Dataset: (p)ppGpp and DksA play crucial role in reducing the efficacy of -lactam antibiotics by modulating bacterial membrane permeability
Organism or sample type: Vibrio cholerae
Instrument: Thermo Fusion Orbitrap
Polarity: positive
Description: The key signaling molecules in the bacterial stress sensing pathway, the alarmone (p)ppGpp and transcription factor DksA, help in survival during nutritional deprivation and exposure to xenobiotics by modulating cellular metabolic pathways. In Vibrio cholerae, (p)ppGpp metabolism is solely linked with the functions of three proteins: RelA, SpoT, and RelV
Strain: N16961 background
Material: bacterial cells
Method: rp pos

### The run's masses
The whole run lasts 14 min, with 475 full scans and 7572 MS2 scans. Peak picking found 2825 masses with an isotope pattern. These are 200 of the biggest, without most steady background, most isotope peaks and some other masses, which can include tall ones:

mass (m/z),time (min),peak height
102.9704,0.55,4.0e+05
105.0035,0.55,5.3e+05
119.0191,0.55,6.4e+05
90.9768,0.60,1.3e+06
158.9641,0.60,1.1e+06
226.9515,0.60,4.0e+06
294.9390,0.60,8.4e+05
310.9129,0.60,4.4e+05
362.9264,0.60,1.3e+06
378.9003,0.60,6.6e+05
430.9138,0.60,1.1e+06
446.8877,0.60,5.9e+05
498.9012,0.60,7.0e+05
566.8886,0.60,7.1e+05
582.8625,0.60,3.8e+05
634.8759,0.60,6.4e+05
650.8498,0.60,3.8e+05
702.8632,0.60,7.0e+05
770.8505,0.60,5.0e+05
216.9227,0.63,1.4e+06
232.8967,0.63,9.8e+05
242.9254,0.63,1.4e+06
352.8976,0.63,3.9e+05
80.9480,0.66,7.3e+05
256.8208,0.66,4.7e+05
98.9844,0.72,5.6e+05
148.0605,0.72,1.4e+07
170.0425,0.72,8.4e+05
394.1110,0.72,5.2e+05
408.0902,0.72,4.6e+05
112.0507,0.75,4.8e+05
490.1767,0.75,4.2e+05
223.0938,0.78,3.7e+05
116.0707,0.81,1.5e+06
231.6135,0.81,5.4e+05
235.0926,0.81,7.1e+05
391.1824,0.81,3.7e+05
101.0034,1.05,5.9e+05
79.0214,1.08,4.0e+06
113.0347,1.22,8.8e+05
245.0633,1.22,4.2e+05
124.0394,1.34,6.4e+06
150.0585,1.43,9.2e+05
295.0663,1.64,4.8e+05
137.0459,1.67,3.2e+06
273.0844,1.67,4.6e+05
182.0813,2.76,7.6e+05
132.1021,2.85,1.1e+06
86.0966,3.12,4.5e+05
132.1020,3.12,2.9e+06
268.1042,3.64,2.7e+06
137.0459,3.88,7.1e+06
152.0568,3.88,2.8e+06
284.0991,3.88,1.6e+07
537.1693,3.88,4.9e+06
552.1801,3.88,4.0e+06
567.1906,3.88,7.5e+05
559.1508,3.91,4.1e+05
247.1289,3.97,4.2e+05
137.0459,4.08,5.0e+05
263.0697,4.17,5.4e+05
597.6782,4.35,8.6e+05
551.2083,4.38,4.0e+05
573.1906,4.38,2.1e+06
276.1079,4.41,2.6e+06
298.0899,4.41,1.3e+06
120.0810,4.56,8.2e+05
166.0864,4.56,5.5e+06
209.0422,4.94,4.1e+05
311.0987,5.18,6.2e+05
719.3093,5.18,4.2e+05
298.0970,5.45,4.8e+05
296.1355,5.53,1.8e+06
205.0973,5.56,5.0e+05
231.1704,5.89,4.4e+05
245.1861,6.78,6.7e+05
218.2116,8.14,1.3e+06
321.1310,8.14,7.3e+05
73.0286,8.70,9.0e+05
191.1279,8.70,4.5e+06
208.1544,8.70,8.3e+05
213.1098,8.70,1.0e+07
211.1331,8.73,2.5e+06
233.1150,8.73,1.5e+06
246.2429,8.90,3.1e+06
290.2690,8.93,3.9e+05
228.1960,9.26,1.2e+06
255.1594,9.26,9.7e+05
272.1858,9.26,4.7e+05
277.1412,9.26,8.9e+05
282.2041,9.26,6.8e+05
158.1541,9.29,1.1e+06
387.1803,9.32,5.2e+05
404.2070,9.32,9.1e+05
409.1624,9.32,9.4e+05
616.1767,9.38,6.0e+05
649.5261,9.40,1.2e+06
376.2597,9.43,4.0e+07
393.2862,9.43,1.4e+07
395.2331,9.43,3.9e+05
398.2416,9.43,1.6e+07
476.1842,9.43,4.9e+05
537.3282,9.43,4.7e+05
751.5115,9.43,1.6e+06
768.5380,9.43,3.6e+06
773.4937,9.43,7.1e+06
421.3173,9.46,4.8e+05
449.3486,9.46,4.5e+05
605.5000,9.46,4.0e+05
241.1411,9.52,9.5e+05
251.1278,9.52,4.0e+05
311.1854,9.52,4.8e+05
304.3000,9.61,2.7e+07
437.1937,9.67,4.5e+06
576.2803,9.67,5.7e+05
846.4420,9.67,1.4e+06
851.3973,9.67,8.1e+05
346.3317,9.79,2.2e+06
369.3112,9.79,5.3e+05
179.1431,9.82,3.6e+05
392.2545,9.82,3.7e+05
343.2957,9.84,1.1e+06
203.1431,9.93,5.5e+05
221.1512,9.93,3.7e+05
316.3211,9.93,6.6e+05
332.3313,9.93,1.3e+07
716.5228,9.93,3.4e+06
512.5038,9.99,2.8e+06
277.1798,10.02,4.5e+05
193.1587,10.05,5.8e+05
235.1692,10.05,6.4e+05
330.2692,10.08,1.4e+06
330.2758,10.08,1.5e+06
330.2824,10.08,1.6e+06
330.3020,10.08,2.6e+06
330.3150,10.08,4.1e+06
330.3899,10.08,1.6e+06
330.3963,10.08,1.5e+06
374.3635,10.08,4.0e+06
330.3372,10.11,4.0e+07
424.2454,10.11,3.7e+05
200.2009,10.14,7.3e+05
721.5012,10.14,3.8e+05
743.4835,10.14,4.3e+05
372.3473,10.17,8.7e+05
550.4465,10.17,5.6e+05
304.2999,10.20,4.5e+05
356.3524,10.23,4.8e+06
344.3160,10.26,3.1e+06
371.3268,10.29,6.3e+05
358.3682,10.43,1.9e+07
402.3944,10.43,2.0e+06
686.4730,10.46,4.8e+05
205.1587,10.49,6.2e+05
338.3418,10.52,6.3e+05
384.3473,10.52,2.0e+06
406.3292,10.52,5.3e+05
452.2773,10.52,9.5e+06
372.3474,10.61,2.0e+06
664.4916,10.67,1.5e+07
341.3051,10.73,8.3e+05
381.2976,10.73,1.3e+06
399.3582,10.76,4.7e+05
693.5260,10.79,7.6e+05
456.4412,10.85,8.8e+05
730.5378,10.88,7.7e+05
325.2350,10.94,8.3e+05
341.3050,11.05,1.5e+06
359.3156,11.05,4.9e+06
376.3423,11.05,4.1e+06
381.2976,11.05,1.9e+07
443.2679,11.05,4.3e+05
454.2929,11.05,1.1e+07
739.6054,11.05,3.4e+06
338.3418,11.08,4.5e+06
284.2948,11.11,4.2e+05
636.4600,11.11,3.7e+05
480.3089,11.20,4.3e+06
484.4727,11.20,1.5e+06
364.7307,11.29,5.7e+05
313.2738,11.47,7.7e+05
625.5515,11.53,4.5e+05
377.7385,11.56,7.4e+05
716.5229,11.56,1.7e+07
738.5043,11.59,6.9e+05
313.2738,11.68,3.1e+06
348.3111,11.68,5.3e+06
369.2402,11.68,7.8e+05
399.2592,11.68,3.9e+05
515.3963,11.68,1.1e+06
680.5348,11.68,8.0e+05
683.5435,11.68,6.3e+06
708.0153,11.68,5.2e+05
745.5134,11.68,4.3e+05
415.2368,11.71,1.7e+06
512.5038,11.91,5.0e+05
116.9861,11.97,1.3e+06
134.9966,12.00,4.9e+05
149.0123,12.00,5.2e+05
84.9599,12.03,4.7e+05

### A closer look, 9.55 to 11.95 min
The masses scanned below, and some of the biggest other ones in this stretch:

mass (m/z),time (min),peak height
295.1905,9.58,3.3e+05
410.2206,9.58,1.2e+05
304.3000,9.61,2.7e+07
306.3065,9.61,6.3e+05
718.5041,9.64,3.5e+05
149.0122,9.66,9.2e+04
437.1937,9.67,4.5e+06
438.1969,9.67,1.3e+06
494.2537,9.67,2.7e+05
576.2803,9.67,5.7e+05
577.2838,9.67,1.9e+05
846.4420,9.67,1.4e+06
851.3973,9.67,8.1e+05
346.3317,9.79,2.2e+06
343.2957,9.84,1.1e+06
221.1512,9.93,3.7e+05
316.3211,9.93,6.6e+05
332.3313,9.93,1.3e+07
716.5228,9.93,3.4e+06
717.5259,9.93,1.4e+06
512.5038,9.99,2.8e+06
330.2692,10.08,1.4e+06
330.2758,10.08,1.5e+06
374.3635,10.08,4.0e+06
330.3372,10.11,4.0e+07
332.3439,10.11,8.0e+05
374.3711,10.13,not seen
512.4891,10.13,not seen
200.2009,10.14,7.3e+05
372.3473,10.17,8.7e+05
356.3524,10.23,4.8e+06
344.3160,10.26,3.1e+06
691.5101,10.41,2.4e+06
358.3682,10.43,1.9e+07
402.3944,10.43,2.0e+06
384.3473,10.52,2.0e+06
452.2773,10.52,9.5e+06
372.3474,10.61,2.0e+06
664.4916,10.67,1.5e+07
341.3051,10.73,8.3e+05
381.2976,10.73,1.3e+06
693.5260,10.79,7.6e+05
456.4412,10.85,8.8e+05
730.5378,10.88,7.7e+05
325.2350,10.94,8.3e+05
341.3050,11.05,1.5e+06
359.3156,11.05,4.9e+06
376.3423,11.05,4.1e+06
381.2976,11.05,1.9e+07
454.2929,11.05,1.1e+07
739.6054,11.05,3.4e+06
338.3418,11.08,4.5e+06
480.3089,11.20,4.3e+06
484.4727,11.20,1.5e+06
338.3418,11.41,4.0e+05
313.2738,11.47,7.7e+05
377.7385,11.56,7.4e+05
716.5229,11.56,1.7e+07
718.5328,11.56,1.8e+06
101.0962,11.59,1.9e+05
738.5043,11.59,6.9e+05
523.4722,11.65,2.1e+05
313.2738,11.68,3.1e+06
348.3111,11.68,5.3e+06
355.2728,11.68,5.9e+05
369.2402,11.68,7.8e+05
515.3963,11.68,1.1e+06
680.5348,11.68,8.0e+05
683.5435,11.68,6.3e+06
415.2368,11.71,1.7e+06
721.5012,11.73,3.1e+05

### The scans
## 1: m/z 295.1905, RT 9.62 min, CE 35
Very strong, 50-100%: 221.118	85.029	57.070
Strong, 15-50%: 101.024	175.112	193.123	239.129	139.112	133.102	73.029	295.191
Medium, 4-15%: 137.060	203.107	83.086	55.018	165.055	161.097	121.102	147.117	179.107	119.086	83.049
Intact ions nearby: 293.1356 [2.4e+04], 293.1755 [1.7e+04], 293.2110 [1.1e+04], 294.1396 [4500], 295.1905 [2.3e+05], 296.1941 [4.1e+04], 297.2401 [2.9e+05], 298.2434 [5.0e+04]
Ion formula C17H27O4+; adduct and structure open. Estimated probability 1.00.
Annotated peaks: 55.018: C3H3O+; 57.070: C4H9+; 73.029: C3H5O2+; 83.049: C5H7O+; 83.086: C6H11+; 85.029: C4H5O2+; 101.024: C4H5O3+ (loss of C13H22O); 119.086: C9H11+ (loss of C8H16O4); 121.102: C9H13+ (loss of C8H14O4); 133.102: C10H13+ (loss of C7H14O4); 137.060: C8H9O2+ (loss of C9H18O2); 139.112: C9H15O+ (loss of C8H12O3); 147.117: C11H15+ (loss of C6H12O4); 161.097: C11H13O+ (loss of C6H14O3); 165.055: C9H9O3+ (loss of C8H18O); 175.112: C12H15O+ (loss of C5H12O3); 179.107: C11H15O2+ (loss of C6H12O2); 193.123: C12H17O2+ (loss of C5H10O2); 221.118: C13H17O3+ (loss of C4H10O); 239.129: C13H19O4+ (loss of C4H8); 295.191: C17H27O4+ precursor

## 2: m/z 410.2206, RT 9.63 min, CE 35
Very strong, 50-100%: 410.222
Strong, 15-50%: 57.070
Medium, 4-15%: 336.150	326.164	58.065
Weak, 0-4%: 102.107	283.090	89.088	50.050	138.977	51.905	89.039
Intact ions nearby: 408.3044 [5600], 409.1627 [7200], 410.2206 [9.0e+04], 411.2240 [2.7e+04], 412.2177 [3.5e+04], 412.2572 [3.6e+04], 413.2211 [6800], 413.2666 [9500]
Reads as metal adduct ion. Estimated probability 0.51.

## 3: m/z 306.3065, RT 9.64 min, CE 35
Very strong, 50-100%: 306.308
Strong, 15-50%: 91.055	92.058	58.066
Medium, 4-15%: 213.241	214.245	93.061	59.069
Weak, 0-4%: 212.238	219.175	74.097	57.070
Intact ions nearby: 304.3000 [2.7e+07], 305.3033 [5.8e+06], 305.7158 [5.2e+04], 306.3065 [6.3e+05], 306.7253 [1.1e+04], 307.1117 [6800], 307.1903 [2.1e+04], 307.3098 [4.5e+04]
By mass alone: 91.055 C7H7+, 58.066 C3H8N+. Often a marker: 91.055 (benzyl or tropylium); isomers are possible.

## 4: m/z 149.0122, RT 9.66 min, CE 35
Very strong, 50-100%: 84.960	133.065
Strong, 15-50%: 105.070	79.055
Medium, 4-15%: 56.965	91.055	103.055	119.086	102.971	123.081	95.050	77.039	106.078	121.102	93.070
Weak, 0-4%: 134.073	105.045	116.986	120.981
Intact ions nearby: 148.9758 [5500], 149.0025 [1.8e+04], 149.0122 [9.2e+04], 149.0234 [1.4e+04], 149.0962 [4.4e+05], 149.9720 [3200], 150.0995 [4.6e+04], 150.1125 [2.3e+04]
Not annotated. The spectrum may be mixed.

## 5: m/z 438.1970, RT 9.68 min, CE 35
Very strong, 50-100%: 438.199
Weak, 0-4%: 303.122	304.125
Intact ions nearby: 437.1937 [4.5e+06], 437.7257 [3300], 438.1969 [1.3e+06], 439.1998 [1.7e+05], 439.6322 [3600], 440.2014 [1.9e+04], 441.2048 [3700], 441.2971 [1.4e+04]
Tentative composition C24H30NaO6+. The selected precursor is its M+1 isotope peak. Estimated probability 0.84.

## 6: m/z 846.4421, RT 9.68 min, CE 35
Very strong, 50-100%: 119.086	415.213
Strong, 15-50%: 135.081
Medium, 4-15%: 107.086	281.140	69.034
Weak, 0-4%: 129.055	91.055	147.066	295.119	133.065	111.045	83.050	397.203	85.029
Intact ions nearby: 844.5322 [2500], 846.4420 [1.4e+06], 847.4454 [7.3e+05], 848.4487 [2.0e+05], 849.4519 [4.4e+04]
By mass alone: 135.081 C9H11O+, 119.086 C9H11+, 107.086 C8H11+.

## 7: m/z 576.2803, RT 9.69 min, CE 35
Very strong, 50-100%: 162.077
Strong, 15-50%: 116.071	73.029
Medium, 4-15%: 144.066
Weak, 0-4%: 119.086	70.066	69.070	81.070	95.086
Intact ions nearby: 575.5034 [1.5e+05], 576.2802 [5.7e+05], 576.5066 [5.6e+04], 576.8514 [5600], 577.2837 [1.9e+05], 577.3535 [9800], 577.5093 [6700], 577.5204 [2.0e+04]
Formula candidates: C30H42NO10+, score 0.89. If C30H42NO10+: fragment formulas: 162.077 C6H12NO4+, 73.029 C3H5O2+.

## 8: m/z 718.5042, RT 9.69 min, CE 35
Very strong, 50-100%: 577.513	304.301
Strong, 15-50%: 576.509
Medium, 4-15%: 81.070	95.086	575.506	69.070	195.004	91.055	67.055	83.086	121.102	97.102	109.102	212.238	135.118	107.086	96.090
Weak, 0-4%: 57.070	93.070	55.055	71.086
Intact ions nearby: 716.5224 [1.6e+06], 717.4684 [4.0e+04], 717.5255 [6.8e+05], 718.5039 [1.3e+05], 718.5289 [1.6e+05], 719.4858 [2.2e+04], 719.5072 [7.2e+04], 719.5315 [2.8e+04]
By mass alone: 135.118 C10H15+, 121.102 C9H13+, 109.102 C8H13+, 97.102 C7H13+, 95.086 C7H11+, 91.055 C7H7+, 83.086 C6H11+, 81.070 C6H9+, 69.070 C5H9+, 67.055 C5H7+. The spectrum may be mixed.

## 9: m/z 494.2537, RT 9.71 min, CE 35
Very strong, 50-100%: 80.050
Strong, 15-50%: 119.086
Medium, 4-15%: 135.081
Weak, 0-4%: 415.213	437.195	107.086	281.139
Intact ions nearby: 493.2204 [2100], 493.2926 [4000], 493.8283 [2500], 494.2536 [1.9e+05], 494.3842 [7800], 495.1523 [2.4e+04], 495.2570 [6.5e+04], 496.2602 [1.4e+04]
Formula only (level 4): ion C29H36NO6+; adduct uncertain.
Annotated peaks: 80.050: C5H6N+; 119.086: C9H11+; 135.081: C9H11O+

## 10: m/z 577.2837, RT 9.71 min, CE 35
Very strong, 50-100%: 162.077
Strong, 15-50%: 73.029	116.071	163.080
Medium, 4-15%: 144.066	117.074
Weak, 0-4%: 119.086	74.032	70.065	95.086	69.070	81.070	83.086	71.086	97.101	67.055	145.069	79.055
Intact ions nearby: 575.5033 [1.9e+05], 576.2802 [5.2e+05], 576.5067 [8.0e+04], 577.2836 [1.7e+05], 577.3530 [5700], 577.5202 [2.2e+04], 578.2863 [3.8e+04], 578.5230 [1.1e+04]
By mass alone: 162.077 C6H12NO4+, 144.066 C6H10NO3+, 116.071 C5H10NO2+, 73.029 C3H5O2+.

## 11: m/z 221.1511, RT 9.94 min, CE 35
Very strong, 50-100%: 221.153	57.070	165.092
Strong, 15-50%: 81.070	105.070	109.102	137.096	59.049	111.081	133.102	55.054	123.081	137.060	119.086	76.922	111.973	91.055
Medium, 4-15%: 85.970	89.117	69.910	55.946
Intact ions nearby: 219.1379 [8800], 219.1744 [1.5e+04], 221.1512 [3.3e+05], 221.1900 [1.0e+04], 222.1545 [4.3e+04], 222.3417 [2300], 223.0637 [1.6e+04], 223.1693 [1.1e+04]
Ion formula C12H22NaO2+; adduct and structure open. Another ion of the same compound would help confirm this. Estimated probability 0.97.
Annotated peaks: 55.054: C4H7+ (loss of C8H15NaO2); 57.070: C4H9+ (loss of C8H13NaO2); 59.049: C3H7O+ (loss of C9H15NaO); 81.070: C6H9+ (loss of C6H13NaO2); 91.055: C7H7+; 105.070: C8H9+; 109.102: C8H13+ (loss of C4H9NaO2); 111.081: C7H11O+ (loss of C5H11NaO); 119.086: C9H11+; 123.081: C8H11O+; 133.102: C10H13+; 137.096: C9H13O+; 221.153: C12H22NaO2+ precursor

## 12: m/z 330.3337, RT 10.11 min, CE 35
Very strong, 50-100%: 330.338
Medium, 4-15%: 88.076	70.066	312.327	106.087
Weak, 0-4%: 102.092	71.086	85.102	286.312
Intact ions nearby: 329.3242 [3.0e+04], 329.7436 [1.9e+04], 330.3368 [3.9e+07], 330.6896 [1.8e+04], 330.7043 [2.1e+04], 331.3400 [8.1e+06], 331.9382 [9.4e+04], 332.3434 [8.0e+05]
By mass alone: 106.087 C4H12NO2+, 102.092 C5H12NO+, 88.076 C4H10NO+, 85.102 C6H13+, 71.086 C5H11+, 70.066 C4H8N+. Often a marker: 70.066 (proline immonium); isomers are possible.

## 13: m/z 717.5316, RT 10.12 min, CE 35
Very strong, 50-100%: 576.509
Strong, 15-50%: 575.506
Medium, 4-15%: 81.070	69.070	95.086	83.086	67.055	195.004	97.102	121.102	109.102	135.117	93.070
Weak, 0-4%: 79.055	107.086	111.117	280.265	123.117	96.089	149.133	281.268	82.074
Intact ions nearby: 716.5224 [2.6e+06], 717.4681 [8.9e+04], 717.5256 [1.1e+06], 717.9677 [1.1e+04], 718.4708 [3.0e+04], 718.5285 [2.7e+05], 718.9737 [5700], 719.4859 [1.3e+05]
By mass alone: 121.102 C9H13+, 109.102 C8H13+, 97.102 C7H13+, 95.086 C7H11+, 83.086 C6H11+, 81.070 C6H9+, 69.070 C5H9+, 67.055 C5H7+.

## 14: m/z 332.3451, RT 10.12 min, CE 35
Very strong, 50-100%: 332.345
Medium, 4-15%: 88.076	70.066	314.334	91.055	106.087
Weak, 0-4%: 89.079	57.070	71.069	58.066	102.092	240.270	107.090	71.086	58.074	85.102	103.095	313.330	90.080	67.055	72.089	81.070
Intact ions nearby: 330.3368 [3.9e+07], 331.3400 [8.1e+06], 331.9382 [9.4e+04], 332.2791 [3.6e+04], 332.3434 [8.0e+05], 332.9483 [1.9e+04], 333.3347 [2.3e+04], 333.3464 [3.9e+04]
By mass alone: 106.087 C4H12NO2+, 102.092 C5H12NO+, 91.055 C7H7+, 88.076 C4H10NO+, 85.102 C6H13+, 81.070 C6H9+, 71.086 C5H11+, 70.066 C4H8N+, 67.055 C5H7+, 58.066 C3H8N+, 57.070 C4H9+. Often a marker: 91.055 (benzyl or tropylium), 70.066 (proline immonium); isomers are possible.

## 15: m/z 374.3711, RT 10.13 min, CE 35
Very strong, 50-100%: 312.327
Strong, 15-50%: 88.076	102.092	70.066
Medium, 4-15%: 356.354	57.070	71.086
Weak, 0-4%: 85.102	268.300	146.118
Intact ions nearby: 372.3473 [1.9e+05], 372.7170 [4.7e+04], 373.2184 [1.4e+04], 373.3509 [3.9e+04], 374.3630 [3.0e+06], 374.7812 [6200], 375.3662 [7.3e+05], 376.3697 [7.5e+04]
By mass alone: 102.092 C5H12NO+, 88.076 C4H10NO+, 70.066 C4H8N+, 57.070 C4H9+. Often a marker: 70.066 (proline immonium); isomers are possible.

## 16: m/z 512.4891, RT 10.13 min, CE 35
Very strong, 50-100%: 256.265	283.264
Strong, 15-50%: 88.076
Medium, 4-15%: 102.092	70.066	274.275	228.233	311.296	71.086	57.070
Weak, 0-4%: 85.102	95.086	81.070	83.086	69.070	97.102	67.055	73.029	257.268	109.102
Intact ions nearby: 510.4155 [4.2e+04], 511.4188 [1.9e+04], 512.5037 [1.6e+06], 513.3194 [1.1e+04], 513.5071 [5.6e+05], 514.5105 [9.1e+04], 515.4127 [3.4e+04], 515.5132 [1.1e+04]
By mass alone: 102.092 C5H12NO+, 88.076 C4H10NO+, 71.086 C5H11+, 70.066 C4H8N+.

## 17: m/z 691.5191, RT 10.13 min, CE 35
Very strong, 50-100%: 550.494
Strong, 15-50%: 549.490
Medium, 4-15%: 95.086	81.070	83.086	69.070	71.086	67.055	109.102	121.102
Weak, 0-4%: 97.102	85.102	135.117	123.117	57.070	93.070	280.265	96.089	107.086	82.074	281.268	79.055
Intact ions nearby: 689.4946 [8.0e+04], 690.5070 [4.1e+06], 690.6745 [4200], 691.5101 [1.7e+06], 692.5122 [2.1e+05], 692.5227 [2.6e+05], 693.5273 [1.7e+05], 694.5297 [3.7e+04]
By mass alone: 95.086 C7H11+, 83.086 C6H11+, 81.070 C6H9+, 71.086 C5H11+, 69.070 C5H9+, 67.055 C5H7+.

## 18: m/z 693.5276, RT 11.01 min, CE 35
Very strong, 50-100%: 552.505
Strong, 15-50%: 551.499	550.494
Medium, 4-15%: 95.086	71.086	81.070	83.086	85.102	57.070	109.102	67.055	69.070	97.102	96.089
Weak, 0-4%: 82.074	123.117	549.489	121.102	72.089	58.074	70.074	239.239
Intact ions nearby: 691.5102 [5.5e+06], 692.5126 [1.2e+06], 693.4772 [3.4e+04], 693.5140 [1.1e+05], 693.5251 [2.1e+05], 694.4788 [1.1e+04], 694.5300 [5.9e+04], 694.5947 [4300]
By mass alone: 109.102 C8H13+, 95.086 C7H11+, 85.102 C6H13+, 83.086 C6H11+, 81.070 C6H9+, 71.086 C5H11+, 69.070 C5H9+, 67.055 C5H7+, 57.070 C4H9+.

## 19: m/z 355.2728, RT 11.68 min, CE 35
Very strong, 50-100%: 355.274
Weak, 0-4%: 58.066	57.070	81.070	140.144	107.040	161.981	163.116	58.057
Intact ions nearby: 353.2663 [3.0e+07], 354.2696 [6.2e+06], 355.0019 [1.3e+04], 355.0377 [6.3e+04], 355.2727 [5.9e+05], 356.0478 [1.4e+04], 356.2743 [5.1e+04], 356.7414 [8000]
By mass alone: 140.144 C9H18N+, 81.070 C6H9+, 58.066 C3H8N+, 57.070 C4H9+.

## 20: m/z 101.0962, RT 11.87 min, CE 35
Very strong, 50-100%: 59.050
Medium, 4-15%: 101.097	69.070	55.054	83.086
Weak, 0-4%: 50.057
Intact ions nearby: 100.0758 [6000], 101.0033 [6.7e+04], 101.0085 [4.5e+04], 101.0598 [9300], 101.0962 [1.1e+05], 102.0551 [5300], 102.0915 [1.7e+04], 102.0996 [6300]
Ion formula C6H13O+; adduct and structure open. Estimated probability 1.00.
Annotated peaks: 55.054: C4H7+ (loss of C2H6O); 59.050: C3H7O+ (loss of C3H6); 69.070: C5H9+ (loss of CH4O); 83.086: C6H11+ (loss of H2O); 101.097: C6H13O+ precursor
Structure candidates for C6H12O [M+H]+, most likely first: Methyl isobutyl ketone, CC(=O)CC(C)C (0.11); 1-methoxy-1,2-dimethylcyclopropane, COC1(C)CC1C (0.03); other (0.86)

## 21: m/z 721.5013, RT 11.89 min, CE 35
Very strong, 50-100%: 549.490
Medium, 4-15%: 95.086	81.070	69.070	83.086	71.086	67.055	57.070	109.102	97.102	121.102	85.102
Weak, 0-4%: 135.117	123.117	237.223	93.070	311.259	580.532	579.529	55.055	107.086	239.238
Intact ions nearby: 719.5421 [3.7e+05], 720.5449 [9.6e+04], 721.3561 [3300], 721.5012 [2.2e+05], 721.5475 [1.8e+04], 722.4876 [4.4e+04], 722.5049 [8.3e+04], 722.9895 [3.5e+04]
Likely formula C38H73O10P ([M+H]+, ion C38H74O10P+). Estimated probability 0.97. Class: Glycerophospholipids.
Annotated peaks: 57.070: C4H9+; 67.055: C5H7+; 69.070: C5H9+; 71.086: C5H11+; 81.070: C6H9+; 83.086: C6H11+; 85.102: C6H13+; 95.086: C7H11+; 97.102: C7H13+; 109.102: C8H13+; 121.102: C9H13+; 549.490: C35H65O4+ (loss of C3H9O6P)

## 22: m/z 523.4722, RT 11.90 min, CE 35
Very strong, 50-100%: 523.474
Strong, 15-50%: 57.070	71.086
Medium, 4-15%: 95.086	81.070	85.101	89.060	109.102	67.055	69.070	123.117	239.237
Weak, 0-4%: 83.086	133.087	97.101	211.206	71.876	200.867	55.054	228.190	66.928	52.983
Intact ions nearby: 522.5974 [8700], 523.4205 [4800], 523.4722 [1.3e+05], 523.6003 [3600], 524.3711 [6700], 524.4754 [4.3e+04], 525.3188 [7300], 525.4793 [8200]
Likely formula C33H64O5 ([M+H-H2O]+, ion C33H63O4+). Estimated probability 0.92.
Annotated peaks: 55.054: C4H7+; 57.070: C4H9+; 67.055: C5H7+; 69.070: C5H9+; 71.086: C5H11+; 81.070: C6H9+; 83.086: C6H11+; 85.101: C6H13+; 95.086: C7H11+; 97.101: C7H13+; 109.102: C8H13+; 123.117: C9H15+; 239.237: C16H31O+; 523.474: C33H63O4+ precursor

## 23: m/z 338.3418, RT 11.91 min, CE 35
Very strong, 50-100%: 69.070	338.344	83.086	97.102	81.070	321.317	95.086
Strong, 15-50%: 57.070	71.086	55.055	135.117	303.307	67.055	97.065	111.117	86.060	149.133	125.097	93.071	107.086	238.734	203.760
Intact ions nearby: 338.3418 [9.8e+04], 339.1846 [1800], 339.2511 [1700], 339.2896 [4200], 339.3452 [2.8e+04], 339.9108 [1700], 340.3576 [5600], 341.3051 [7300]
Tentative: FA 22:1 amide (C22H43NO, [M+H]+). The chain is known only by its carbons and double bonds.
Annotated peaks: 55.055: C4H7+; 57.070: C4H9+; 67.055: C5H7+; 69.070: C5H9+; 71.086: C5H11+; 81.070: C6H9+; 83.086: C6H11+; 93.071: C7H9+; 95.086: C7H11+; 97.102: C7H13+; 107.086: C8H11+; 111.117: C8H15+; 125.097: C8H13O+; 135.117: C10H15+; 149.133: C11H17+; 303.307: C22H39+ (loss of H2O + NH3); 321.317: C22H41O+ (loss of NH3); 338.344: C22H44NO+ precursor

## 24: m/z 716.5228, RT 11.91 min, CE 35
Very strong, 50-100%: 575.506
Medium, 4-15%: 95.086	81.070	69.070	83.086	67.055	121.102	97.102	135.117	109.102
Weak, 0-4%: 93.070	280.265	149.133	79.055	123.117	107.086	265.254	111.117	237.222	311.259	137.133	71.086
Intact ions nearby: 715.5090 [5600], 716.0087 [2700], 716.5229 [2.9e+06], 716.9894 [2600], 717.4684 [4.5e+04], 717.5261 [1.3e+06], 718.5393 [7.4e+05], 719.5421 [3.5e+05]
phosphatidylethanolamine; PE 34:2; C39H74NO8P; [M+H]+.
Annotated peaks: 67.055: C5H7+; 69.070: C5H9+; 81.070: C6H9+; 83.086: C6H11+; 95.086: C7H11+; 97.102: C7H13+; 109.102: C8H13+; 121.102: C9H13+; 135.117: C10H15+; 575.506: C37H67O4+ (loss of C2H8NO4P)

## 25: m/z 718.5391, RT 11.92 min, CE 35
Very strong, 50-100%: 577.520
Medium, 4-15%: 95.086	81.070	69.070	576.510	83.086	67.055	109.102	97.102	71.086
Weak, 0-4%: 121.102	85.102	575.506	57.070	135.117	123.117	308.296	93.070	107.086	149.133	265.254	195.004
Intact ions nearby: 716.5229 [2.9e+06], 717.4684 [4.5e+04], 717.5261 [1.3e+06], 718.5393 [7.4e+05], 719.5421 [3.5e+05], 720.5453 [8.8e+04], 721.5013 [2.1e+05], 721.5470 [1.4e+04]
[M+H]+ of PE 34:1, C39H76NO8P (rule-based lipid annotation).
Annotated peaks: 67.055: C5H7+; 69.070: C5H9+; 71.086: C5H11+; 81.070: C6H9+; 83.086: C6H11+; 95.086: C7H11+; 97.102: C7H13+; 109.102: C8H13+; 577.520: C37H69O4+ (loss of C2H8NO4P)

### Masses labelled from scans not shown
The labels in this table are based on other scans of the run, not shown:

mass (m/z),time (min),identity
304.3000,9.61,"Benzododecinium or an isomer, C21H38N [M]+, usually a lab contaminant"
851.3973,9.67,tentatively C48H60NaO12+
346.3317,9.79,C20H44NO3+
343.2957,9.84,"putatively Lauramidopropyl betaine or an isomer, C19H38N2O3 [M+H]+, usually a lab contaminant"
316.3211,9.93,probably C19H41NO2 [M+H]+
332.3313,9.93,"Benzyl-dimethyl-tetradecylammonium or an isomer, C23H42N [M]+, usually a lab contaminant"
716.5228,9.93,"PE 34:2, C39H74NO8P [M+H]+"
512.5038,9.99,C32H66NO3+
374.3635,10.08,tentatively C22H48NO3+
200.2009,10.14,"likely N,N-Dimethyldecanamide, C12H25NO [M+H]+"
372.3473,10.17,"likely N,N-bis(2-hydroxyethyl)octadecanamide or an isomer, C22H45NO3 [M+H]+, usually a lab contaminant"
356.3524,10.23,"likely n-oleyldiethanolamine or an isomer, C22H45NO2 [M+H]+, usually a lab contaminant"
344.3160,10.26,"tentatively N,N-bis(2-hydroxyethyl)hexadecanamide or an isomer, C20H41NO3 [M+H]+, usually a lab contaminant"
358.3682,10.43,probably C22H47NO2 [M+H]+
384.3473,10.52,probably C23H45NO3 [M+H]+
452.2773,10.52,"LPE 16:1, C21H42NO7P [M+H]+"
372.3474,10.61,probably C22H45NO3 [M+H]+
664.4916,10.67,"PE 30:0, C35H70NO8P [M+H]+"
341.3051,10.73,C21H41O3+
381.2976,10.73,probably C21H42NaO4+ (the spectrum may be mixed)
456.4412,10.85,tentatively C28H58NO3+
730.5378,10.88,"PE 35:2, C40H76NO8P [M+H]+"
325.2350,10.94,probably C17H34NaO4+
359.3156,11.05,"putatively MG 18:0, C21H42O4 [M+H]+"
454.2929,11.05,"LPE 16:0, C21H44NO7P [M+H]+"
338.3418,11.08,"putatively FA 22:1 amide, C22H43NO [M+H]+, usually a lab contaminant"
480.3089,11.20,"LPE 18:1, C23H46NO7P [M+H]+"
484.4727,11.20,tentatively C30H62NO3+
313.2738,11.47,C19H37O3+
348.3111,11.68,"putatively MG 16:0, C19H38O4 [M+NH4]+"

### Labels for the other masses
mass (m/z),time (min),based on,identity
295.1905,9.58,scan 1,C17H27O4+
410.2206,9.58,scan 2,probably a metal adduct ion
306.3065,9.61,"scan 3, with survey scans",probably an isotope peak of 304.3000
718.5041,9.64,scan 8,not assigned
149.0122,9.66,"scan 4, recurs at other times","not assigned (perhaps background, or a peak's tail)"
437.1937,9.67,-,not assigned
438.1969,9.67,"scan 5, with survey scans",probably an isotope peak of 437.1937
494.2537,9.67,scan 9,C29H36NO6+
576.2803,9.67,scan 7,not assigned
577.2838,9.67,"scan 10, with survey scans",probably an isotope peak of 576.2803
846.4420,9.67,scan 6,not assigned
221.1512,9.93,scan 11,probably C12H22NaO2+
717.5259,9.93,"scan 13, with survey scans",probably an isotope peak of 716.5228
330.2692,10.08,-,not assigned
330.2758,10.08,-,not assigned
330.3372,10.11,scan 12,not assigned
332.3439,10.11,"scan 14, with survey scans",probably an isotope peak of 330.3372
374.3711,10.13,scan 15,not assigned
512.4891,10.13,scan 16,not assigned
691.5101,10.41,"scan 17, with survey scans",probably an isotope peak of 690.5069
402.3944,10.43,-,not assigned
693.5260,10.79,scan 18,not assigned
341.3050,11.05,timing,probably [M+H-H2O]+ of the molecule that gives 359.3156 (putatively MG 18:0)
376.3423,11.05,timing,probably [M+NH4]+ of the molecule that gives 359.3156 (putatively MG 18:0)
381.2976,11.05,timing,probably [M+Na]+ of the molecule that gives 359.3156 (putatively MG 18:0)
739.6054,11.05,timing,probably [2M+Na]+ of the molecule that gives 359.3156 (putatively MG 18:0)
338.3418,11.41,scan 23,"tentatively FA 22:1 amide or an isomer, C22H43NO [M+H]+, usually a lab contaminant"
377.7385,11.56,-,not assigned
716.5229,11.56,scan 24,"PE 34:2, C39H74NO8P [M+H]+"
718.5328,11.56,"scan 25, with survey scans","probably an isotope peak of 716.5229, and not the ion that its scan alone suggests"
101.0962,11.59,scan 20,C6H13O+
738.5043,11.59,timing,probably [M+Na]+ of the molecule that gives 716.5229 (PE 34:2)
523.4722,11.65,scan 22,probably C33H64O5 [M+H-H2O]+
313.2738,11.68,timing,probably [M+H-H2O]+ of the molecule that gives 348.3111 (putatively MG 16:0)
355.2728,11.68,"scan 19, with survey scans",probably an isotope peak of 353.2664
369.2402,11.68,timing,probably [M+K]+ of the molecule that gives 348.3111 (putatively MG 16:0)
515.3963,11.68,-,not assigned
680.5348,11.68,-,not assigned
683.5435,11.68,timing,probably [2M+Na]+ of the molecule that gives 348.3111 (putatively MG 16:0)
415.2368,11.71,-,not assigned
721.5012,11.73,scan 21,probably C38H73O10P [M+H]+

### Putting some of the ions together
- At 11.05 min, 5 masses probably come from one molecule, putatively MG 18:0 (C21H42O4): 359.3156 [M+H]+, 381.2976 [M+Na]+, 376.3423 [M+NH4]+, 341.3050 [M+H-H2O]+ and 739.6054 [2M+Na]+.
- At 11.56 min, 2 masses probably come from one molecule, PE 34:2 (C39H74NO8P): 716.5229 [M+H]+ and 738.5043 [M+Na]+.
- At 11.68 min, 4 masses probably come from one molecule, putatively MG 16:0 (C19H38O4): 348.3111 [M+NH4]+, 369.2402 [M+K]+, 313.2738 [M+H-H2O]+ and 683.5435 [2M+Na]+.